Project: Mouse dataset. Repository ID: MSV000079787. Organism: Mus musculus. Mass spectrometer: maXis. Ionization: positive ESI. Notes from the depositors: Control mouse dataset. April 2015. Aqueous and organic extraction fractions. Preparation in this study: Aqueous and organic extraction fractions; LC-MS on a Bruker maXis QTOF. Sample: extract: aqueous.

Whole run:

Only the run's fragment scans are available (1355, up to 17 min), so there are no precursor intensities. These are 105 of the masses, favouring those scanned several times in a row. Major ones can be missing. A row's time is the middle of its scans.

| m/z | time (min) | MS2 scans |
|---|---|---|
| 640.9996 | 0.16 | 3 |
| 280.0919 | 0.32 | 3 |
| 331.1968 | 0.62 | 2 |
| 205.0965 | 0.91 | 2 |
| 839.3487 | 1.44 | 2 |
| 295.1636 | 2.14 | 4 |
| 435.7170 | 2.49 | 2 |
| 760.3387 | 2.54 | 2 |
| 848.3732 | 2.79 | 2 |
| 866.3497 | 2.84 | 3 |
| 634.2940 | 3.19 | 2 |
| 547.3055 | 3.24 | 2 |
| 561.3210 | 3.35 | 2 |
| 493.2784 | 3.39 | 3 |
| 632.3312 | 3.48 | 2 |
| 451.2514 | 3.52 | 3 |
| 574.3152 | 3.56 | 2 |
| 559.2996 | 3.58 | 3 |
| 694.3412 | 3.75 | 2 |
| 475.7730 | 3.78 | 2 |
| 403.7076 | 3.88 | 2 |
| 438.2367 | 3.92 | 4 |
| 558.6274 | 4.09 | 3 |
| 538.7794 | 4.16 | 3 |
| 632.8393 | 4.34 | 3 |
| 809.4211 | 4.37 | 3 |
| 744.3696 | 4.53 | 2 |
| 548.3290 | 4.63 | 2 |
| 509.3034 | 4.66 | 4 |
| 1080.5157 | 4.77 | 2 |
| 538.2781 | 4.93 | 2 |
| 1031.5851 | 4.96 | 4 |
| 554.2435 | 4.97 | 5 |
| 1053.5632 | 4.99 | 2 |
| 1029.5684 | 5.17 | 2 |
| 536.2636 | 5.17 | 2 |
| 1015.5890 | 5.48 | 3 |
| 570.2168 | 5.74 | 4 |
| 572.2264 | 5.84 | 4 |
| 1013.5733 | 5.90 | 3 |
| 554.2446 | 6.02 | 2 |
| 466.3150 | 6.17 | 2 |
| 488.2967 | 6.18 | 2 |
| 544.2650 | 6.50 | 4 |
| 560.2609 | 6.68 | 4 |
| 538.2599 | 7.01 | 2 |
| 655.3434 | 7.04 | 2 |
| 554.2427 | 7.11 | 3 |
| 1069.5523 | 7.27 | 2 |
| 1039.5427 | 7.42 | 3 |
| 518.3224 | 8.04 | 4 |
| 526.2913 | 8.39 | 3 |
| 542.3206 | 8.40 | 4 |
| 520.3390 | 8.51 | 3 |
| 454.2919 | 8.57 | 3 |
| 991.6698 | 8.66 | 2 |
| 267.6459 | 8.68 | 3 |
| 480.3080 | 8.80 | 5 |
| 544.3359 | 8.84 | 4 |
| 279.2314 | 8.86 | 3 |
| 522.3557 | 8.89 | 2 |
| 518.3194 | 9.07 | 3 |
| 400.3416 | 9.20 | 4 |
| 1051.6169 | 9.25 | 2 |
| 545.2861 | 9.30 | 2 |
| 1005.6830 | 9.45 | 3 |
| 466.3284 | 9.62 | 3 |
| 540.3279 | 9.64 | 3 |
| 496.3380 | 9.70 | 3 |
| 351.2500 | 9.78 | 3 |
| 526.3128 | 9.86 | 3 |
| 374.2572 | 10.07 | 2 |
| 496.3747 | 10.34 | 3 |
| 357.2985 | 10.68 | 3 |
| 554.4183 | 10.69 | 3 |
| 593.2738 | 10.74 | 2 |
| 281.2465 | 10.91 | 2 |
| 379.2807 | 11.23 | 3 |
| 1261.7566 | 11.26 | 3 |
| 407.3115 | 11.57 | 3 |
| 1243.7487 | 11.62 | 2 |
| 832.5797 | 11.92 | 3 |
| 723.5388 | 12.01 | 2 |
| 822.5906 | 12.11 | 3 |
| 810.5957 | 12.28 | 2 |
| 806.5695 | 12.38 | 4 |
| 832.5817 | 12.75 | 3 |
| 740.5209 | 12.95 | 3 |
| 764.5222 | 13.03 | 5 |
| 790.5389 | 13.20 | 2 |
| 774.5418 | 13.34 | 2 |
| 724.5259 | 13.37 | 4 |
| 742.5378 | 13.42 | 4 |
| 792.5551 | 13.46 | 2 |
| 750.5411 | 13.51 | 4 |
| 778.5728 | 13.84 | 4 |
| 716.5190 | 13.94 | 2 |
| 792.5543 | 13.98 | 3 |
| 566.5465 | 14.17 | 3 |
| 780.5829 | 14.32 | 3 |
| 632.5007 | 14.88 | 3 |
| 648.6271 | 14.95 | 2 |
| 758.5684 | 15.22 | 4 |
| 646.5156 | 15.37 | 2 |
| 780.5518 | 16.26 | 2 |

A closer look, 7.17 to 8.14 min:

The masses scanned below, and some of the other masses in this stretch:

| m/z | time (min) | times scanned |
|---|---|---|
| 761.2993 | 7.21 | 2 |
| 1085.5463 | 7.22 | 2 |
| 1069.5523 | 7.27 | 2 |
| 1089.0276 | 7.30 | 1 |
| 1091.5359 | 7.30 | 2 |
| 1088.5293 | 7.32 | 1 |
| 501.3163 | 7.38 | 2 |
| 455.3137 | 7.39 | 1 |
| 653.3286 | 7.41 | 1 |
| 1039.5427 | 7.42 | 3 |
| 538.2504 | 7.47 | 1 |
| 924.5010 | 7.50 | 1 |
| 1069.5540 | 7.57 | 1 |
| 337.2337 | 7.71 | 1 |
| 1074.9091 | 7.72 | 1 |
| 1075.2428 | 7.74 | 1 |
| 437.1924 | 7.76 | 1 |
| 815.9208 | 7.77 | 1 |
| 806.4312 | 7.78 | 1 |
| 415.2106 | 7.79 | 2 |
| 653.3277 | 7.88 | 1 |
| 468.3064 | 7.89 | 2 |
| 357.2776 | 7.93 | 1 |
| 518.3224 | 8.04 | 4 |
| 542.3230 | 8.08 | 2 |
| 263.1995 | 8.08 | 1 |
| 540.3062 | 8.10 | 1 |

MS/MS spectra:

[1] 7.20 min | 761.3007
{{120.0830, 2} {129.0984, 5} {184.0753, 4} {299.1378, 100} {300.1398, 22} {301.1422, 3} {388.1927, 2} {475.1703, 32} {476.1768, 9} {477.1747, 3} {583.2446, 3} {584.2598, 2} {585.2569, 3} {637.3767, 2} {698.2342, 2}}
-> [M+H]+ of C39H44N4O12; a weak lead is Bilirubin glucuronide, C=CC1=C(C)C(=Cc2[nH]c(Cc3[nH]c(C=C4NC(=O)C(C)=C4C=C)c(C)c3CCC(=O)O)c(CCC(=O)OC3OC(C(=O)O)C(O)C(O)C3O)c2C)NC1=O or something close to it.
Structure candidates for C39H44N4O12 [M+H]+, most likely first:
- Bilirubin glucuronide, C=CC1=C(C)C(=Cc2[nH]c(Cc3[nH]c(C=C4NC(=O)C(C)=C4C=C)c(C)c3CCC(=O)O)c(CCC(=O)OC3OC(C(=O)O)C(O)C(O)C3O)c2C)NC1=O, p=0.23
- mono(glucosyluronic acid)bilirubin, C=CC1=C(C)C(=Cc2[nH]c(Cc3[nH]c(C=C4NC(=O)C(C)=C4C=C)c(C)c3CCC(=O)OC3OC(C(=O)O)C(O)C(O)C3O)c(CCC(=O)O)c2C)NC1=O, p=0.21
- C=CC1=C(C)C(=Cc2[nH]c(Cc3[nH]c(C=C4NC(=O)C(C)=C4C=C)c(C)c3CCC(=O)O)c(CCC(=O)OC3C(O)C(O)OC(C(=O)O)C3O)c2C)NC1=O, p=0.03
- C=CC1=C(C)C(=Cc2[nH]c(Cc3[nH]c(C=C4NC(=O)C(C)=C4C=C)c(C)c3CCC(=O)O)c(CCC(=O)OC3C(O)OC(C(=O)O)C(O)C3O)c2C)NC1=O, p=0.03
- none of these, p=0.50
Peak assignments:
- 299.1378 C17H19N2O3+

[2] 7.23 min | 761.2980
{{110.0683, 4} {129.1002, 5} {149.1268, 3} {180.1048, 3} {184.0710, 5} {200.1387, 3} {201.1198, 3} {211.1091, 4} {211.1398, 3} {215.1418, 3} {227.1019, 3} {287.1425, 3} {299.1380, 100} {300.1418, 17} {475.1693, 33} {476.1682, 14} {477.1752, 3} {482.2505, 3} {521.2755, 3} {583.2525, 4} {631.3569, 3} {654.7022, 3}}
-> [M+H]+ of C39H44N4O12; a weak lead is Bilirubin glucuronide, C=CC1=C(C)C(=Cc2[nH]c(Cc3[nH]c(C=C4NC(=O)C(C)=C4C=C)c(C)c3CCC(=O)O)c(CCC(=O)OC3OC(C(=O)O)C(O)C(O)C3O)c2C)NC1=O or something close to it. Class: Tetrapyrroles and derivatives.
Structure candidates for C39H44N4O12 [M+H]+, most likely first:
- Bilirubin glucuronide, C=CC1=C(C)C(=Cc2[nH]c(Cc3[nH]c(C=C4NC(=O)C(C)=C4C=C)c(C)c3CCC(=O)O)c(CCC(=O)OC3OC(C(=O)O)C(O)C(O)C3O)c2C)NC1=O, p=0.23
- mono(glucosyluronic acid)bilirubin, C=CC1=C(C)C(=Cc2[nH]c(Cc3[nH]c(C=C4NC(=O)C(C)=C4C=C)c(C)c3CCC(=O)OC3OC(C(=O)O)C(O)C(O)C3O)c(CCC(=O)O)c2C)NC1=O, p=0.21
- C=CC1=C(C)C(=Cc2[nH]c(Cc3[nH]c(C=C4NC(=O)C(C)=C4C=C)c(C)c3CCC(=O)O)c(CCC(=O)OC3C(O)C(O)OC(C(=O)O)C3O)c2C)NC1=O, p=0.03
- C=CC1=C(C)C(=Cc2[nH]c(Cc3[nH]c(C=C4NC(=O)C(C)=C4C=C)c(C)c3CCC(=O)O)c(CCC(=O)OC3C(O)OC(C(=O)O)C(O)C3O)c2C)NC1=O, p=0.03
- none of these, p=0.50
Peak assignments:
- 476.1682 C27H26NO7+
- 475.1693 C23H27N2O9+
- 299.1380 C17H19N2O3+
- 184.0710 C7H10N3O3+

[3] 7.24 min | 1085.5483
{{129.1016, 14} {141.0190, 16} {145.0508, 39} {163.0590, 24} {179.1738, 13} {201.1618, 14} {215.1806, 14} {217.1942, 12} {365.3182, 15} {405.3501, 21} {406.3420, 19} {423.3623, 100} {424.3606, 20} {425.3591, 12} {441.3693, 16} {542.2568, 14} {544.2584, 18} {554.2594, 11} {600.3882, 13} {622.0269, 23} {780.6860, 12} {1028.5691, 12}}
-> No confident formula. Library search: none.

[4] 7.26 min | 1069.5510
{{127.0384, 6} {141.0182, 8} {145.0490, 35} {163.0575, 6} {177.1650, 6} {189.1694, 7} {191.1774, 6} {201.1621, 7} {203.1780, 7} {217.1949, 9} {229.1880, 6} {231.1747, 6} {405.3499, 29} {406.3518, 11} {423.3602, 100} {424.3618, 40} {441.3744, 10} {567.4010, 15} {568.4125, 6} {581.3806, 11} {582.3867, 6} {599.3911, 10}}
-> Likely Soyasaponin bg, CC1=C(O)C(=O)CC(OC2CC(C)(C)CC3C4=CCC5C6(C)CCC(OC7OC(C(=O)O)C(O)C(O)C7OC7OC(CO)C(O)C(O)C7OC7OC(C)C(O)C(O)C7O)C(C)(CO)C6CCC5(C)C4(C)CCC23C)O1 or a close isomer (C54H84O21, [M+H]+).
Peak assignments:
- 599.3911 C36H55O7+
- 423.3602 C30H47O+
- 405.3499 C30H45+
- 231.1747 C16H23O+
- 217.1949 C16H25+
- 203.1780 C15H23+
- 201.1621 C15H21+
- 191.1774 C14H23+
- 145.0490 C6H9O4+
- 141.0182 C6H5O4+
- 127.0384 C6H7O3+

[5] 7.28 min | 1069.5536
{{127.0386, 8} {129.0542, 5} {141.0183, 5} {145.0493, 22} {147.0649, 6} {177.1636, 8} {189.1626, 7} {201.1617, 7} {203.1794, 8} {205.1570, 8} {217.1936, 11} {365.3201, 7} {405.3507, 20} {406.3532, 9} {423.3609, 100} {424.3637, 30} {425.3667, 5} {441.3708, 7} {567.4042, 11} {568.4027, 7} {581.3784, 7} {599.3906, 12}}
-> Likely Soyasaponin bg, CC1=C(O)C(=O)CC(OC2CC(C)(C)CC3C4=CCC5C6(C)CCC(OC7OC(C(=O)O)C(O)C(O)C7OC7OC(CO)C(O)C(O)C7OC7OC(C)C(O)C(O)C7O)C(C)(CO)C6CCC5(C)C4(C)CCC23C)O1 or a close isomer (C54H84O21, [M+H]+).
Peak assignments:
- 599.3906 C36H55O7+
- 441.3708 C30H49O2+
- 423.3609 C30H47O+
- 405.3507 C30H45+
- 365.3201 C27H41+
- 217.1936 C16H25+
- 205.1570 C14H21O+
- 203.1794 C15H23+
- 201.1617 C15H21+
- 189.1626 C14H21+
- 177.1636 C13H21+
- 147.0649 C6H11O4+
- 145.0493 C6H9O4+
- 141.0183 C6H5O4+
- 129.0542 C6H9O3+
- 127.0386 C6H7O3+

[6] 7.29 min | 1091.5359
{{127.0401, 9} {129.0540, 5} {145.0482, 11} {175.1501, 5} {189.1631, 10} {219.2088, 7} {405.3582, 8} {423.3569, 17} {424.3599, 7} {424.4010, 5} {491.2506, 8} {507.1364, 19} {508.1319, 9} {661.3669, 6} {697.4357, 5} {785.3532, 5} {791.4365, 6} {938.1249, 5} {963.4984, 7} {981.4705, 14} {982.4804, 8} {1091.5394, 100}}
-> Appears at about the same time as scan 4, and together they fit one molecule, C54H84O21, as [M+H]+ there and [M+Na]+ here. [M+Na]+ of C54H84O21; a weak lead is Soyasaponin bg, CC1=C(O)C(=O)CC(OC2CC(C)(C)CC3C4=CCC5C6(C)CCC(OC7OC(C(=O)O)C(O)C(O)C7OC7OC(CO)C(O)C(O)C7OC7OC(C)C(O)C(O)C7O)C(C)(CO)C6CCC5(C)C4(C)CCC23C)O1 or something close to it.
Structure candidates for C54H84O21 [M+Na]+, most likely first:
- Soyasaponin bg, CC1=C(O)C(=O)CC(OC2CC(C)(C)CC3C4=CCC5C6(C)CCC(OC7OC(C(=O)O)C(O)C(O)C7OC7OC(CO)C(O)C(O)C7OC7OC(C)C(O)C(O)C7O)C(C)(CO)C6CCC5(C)C4(C)CCC23C)O1, p=0.30
- none of these, p=0.70
Peak assignments:
- 1091.5394 C54H84NaO21+ (precursor)
- 423.3569 C28H48NaO+
- 405.3582 C23H49O5+
- 189.1631 C14H21+
- 145.0482 C6H9O4+
- 129.0540 C6H9O3+

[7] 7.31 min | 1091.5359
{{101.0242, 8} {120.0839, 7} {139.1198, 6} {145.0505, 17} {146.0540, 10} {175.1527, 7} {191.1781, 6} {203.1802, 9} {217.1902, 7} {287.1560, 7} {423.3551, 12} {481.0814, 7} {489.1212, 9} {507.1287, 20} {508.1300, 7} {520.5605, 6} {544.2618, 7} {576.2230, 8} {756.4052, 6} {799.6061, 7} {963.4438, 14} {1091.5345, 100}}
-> Appears at about the same time as scan 4, and the two masses fit one molecule, C54H84O21, as [M+H]+ there and [M+Na]+ here. Likely Soyasaponin bg, CC1=C(O)C(=O)CC(OC2CC(C)(C)CC3C4=CCC5C6(C)CCC(OC7OC(C(=O)O)C(O)C(O)C7OC7OC(CO)C(O)C(O)C7OC7OC(C)C(O)C(O)C7O)C(C)(CO)C6CCC5(C)C4(C)CCC23C)O1 or a close isomer (C54H84O21, [M+Na]+).

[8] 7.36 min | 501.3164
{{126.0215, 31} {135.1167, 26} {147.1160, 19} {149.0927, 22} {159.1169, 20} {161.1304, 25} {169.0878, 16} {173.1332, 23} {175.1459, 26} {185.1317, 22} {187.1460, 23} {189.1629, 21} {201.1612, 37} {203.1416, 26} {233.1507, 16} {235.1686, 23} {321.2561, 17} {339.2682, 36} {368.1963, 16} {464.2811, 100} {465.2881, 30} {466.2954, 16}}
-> The ion is C30H45O6+. This scan alone may not settle the call.

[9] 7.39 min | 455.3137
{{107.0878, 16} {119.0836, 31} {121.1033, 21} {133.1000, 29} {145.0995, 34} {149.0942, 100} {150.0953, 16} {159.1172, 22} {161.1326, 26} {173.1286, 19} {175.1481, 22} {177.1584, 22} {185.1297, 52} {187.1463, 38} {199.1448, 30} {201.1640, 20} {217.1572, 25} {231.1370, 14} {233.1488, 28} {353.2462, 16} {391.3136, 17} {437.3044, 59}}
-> Ion formula probably C29H43O4+. This scan alone may not settle the call. Some main peaks are unassigned, so the spectrum may be mixed.

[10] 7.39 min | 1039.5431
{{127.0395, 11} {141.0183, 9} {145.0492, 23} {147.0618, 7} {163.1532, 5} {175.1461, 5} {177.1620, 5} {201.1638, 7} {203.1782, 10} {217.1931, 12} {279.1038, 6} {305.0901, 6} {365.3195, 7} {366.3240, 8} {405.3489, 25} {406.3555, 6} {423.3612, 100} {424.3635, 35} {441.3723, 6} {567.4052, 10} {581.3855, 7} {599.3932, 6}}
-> Likely 3-Rha(1-2)Ara(1-2)GluA-22-DDMP Soyasaponenol B (NMR), CC1=C(O)C(=O)CC(OC2CC(C)(C)CC3C4=CCC5C6(C)CCC(OC7OC(C(=O)O)C(O)C(O)C7OC7OCC(O)C(O)C7OC7OC(C)C(O)C(O)C7O)C(C)(CO)C6CCC5(C)C4(C)CCC23C)O1 or a close isomer (C53H82O20, [M+H]+).
Peak assignments:
- 441.3723 C30H49O2+
- 423.3612 C30H47O+
- 405.3489 C30H45+
- 365.3195 C27H41+
- 217.1931 C16H25+
- 203.1782 C15H23+
- 201.1638 C15H21+
- 177.1620 C13H21+
- 175.1461 C13H19+
- 145.0492 C6H9O4+
- 141.0183 C6H5O4+
- 127.0395 C6H7O3+

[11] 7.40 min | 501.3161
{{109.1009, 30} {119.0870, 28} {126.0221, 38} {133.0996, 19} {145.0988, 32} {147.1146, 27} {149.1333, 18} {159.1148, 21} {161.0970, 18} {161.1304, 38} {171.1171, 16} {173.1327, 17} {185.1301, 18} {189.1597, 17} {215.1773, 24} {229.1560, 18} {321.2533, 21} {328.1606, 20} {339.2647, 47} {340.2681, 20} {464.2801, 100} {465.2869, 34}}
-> The ion is C30H45O6+. This scan alone may not settle the call. Some main peaks are unassigned, so the spectrum may be mixed.

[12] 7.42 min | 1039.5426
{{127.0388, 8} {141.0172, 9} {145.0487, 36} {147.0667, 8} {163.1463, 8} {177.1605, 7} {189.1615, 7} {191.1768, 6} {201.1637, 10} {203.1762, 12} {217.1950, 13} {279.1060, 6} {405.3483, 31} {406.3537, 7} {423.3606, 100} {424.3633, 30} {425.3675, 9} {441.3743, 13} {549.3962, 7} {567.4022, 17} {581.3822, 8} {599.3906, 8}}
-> Likely 3-Rha(1-2)Ara(1-2)GluA-22-DDMP Soyasaponenol B (NMR), CC1=C(O)C(=O)CC(OC2CC(C)(C)CC3C4=CCC5C6(C)CCC(OC7OC(C(=O)O)C(O)C(O)C7OC7OCC(O)C(O)C7OC7OC(C)C(O)C(O)C7O)C(C)(CO)C6CCC5(C)C4(C)CCC23C)O1 or a close isomer (C53H82O20, [M+H]+).
Peak assignments:
- 599.3906 C36H55O7+
- 581.3822 C36H53O6+
- 423.3606 C30H47O+
- 405.3483 C30H45+
- 279.1060 C11H19O8+
- 217.1950 C16H25+
- 201.1637 C15H21+
- 189.1615 C14H21+
- 163.1463 C12H19+
- 145.0487 C6H9O4+
- 141.0172 C6H5O4+
- 127.0388 C6H7O3+

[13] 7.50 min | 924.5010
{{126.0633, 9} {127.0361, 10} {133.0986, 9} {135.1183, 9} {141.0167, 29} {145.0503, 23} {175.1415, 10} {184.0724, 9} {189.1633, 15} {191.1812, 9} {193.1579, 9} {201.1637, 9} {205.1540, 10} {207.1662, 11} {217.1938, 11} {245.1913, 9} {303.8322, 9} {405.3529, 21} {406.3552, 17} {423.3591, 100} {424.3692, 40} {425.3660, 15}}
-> Ion formula probably C50H74N3O11S+.
Peak assignments:
- 245.1913 C14H29OS+
- 217.1938 C16H25+
- 205.1540 C9H21N2O3+
- 201.1637 C15H21+
- 193.1579 C13H21O+
- 189.1633 C14H21+
- 141.0167 C6H5O4+

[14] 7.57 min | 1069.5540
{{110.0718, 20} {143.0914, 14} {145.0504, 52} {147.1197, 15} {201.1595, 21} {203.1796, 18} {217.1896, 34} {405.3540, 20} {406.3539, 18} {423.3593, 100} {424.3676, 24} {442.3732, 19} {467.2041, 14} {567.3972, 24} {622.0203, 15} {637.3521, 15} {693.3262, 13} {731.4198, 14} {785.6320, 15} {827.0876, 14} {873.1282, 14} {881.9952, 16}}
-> Likely Soyasaponin bg, CC1=C(O)C(=O)CC(OC2CC(C)(C)CC3C4=CCC5C6(C)CCC(OC7OC(C(=O)O)C(O)C(O)C7OC7OC(CO)C(O)C(O)C7OC7OC(C)C(O)C(O)C7O)C(C)(CO)C6CCC5(C)C4(C)CCC23C)O1 or a close isomer (C54H84O21, [M+H]+). Some main peaks are unassigned, so the spectrum may be mixed.

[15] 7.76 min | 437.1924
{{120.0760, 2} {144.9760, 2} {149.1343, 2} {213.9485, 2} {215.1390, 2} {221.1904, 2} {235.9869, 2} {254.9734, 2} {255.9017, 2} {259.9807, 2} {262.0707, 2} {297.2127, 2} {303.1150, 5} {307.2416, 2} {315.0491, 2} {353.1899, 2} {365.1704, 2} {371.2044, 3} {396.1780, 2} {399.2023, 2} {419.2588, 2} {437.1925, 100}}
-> Ion formula probably C24H30NaO6+. Another ion of the same compound would help confirm this.

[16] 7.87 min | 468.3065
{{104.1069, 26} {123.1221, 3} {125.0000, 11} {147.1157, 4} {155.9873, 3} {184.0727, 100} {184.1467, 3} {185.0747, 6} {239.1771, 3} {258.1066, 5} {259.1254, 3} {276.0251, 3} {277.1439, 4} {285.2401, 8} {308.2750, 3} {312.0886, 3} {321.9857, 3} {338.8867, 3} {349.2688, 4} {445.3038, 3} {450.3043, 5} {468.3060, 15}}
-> LPC 14:0, C22H46NO7P, [M+H]+; lysophosphatidylcholine by its class-specific fragments.
Peak assignments:
- 468.3060 C22H47NO7P+ (precursor)
- 285.2401 C17H33O3+
- 184.0727 C5H15NO4P+
- 147.1157 C11H15+
- 125.0000 C2H6O4P+
- 104.1069 C5H14NO+

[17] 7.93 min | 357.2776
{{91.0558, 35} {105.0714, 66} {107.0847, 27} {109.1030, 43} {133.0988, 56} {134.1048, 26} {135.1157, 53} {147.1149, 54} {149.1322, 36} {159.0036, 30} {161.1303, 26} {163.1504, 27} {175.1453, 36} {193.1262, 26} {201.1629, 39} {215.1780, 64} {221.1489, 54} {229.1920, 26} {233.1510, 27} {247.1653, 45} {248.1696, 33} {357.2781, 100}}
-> The ion is C24H37O2+. Some main peaks are unassigned, so the spectrum may be mixed.

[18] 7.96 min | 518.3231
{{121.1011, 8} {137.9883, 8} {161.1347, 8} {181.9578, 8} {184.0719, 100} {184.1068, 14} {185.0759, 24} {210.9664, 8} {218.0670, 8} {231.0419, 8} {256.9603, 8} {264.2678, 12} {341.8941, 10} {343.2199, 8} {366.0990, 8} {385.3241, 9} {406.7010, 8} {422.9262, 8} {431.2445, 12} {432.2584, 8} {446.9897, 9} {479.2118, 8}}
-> Lipid: LPC 18:3 (C26H48NO7P, [M+H]+). The chain is known only by its carbons and double bonds.
Peak assignments:
- 431.2445 C21H38NO6P+•
- 264.2678 C18H34N+
- 184.0719 C5H15NO4P+
- 121.1011 C9H13+

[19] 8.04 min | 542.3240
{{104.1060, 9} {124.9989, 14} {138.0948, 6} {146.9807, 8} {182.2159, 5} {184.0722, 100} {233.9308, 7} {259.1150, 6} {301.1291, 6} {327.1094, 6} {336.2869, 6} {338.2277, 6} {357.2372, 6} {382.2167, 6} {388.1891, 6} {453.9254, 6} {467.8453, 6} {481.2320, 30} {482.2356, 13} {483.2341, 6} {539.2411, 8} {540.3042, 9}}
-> The ion is C28H49NO7P+. Class: Glycerophospholipids.
Peak assignments:
- 388.1891 C18H31NO6P+
- 357.2372 C16H38O6P+
- 336.2869 C21H38NO2+
- 184.0722 C5H15NO4P+
- 124.9989 C2H6O4P+
- 104.1060 C5H14NO+

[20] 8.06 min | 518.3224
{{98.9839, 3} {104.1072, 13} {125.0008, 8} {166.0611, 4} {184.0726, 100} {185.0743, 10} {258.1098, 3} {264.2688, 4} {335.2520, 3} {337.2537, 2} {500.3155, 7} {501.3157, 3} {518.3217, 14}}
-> lysophosphatidylcholine; LPC 18:3; C26H48NO7P; [M+H]+. The chain is known only by its carbons and double bonds.
Peak assignments:
- 518.3217 C26H49NO7P+ (precursor)
- 184.0726 C5H15NO4P+
- 166.0611 C5H13NO3P+
- 104.1072 C5H14NO+

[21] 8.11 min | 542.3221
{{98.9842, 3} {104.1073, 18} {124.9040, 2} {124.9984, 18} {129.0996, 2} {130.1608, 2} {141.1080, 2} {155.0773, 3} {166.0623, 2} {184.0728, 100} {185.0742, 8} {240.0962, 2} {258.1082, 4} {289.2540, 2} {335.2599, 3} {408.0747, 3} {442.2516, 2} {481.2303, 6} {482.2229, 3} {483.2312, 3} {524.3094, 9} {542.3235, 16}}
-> Lipid: LPC 20:5 (C28H48NO7P, [M+H]+).
Peak assignments:
- 542.3235 C28H49NO7P+ (precursor)
- 524.3094 C28H47NO6P+ (loss of H2O)
- 184.0728 C5H15NO4P+
- 124.9984 C2H6O4P+
- 104.1073 C5H14NO+

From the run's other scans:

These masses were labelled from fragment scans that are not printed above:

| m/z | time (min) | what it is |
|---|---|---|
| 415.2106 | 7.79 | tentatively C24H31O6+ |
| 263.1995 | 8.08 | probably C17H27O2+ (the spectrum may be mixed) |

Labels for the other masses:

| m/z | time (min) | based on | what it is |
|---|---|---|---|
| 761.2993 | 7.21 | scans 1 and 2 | tentatively Bilirubin glucuronide or an isomer, C39H44N4O12 [M+H]+ |
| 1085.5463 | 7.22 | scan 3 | unknown |
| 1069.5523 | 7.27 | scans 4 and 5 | likely Soyasaponin bg or an isomer, C54H84O21 [M+H]+ |
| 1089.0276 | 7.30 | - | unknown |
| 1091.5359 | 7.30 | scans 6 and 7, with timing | probably [M+Na]+ of the molecule that gives 1069.5523 (likely Soyasaponin bg or an isomer) |
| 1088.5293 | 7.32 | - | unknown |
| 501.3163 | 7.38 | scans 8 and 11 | probably C30H45O6+ |
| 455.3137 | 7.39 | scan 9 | tentatively C29H43O4+ (the spectrum may be mixed) |
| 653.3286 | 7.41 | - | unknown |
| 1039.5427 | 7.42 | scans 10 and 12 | likely 3-Rha(1-2)Ara(1-2)GluA-22-DDMP Soyasaponenol B (NMR) or an isomer, C53H82O20 [M+H]+ |
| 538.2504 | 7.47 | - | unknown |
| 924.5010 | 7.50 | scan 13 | tentatively C50H74N3O11S+ |
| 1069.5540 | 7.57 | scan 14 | likely Soyasaponin bg or an isomer, C54H84O21 [M+H]+ (the spectrum may be mixed) |
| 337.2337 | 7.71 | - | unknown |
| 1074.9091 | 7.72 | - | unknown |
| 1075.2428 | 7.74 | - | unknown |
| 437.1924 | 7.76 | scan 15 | tentatively C24H30NaO6+ |
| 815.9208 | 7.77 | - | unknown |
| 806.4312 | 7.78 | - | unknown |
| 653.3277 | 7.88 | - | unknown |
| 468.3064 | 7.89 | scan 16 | LPC 14:0, C22H46NO7P [M+H]+ |
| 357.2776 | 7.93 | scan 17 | probably C24H37O2+ (the spectrum may be mixed) |
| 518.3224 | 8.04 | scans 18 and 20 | LPC 18:3, C26H48NO7P [M+H]+ |
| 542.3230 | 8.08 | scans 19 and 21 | LPC 20:5, C28H48NO7P [M+H]+ |
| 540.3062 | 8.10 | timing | probably [M+Na]+ of the molecule that gives 518.3224 (LPC 18:3) |

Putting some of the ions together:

- At 7.27 min, 2 masses probably come from one molecule, likely Soyasaponin bg or an isomer (C54H84O21): 1069.5523 [M+H]+ and 1091.5359 [M+Na]+.
- At 8.04 min, 2 masses probably come from one molecule, LPC 18:3 (C26H48NO7P): 518.3224 [M+H]+ and 540.3062 [M+Na]+.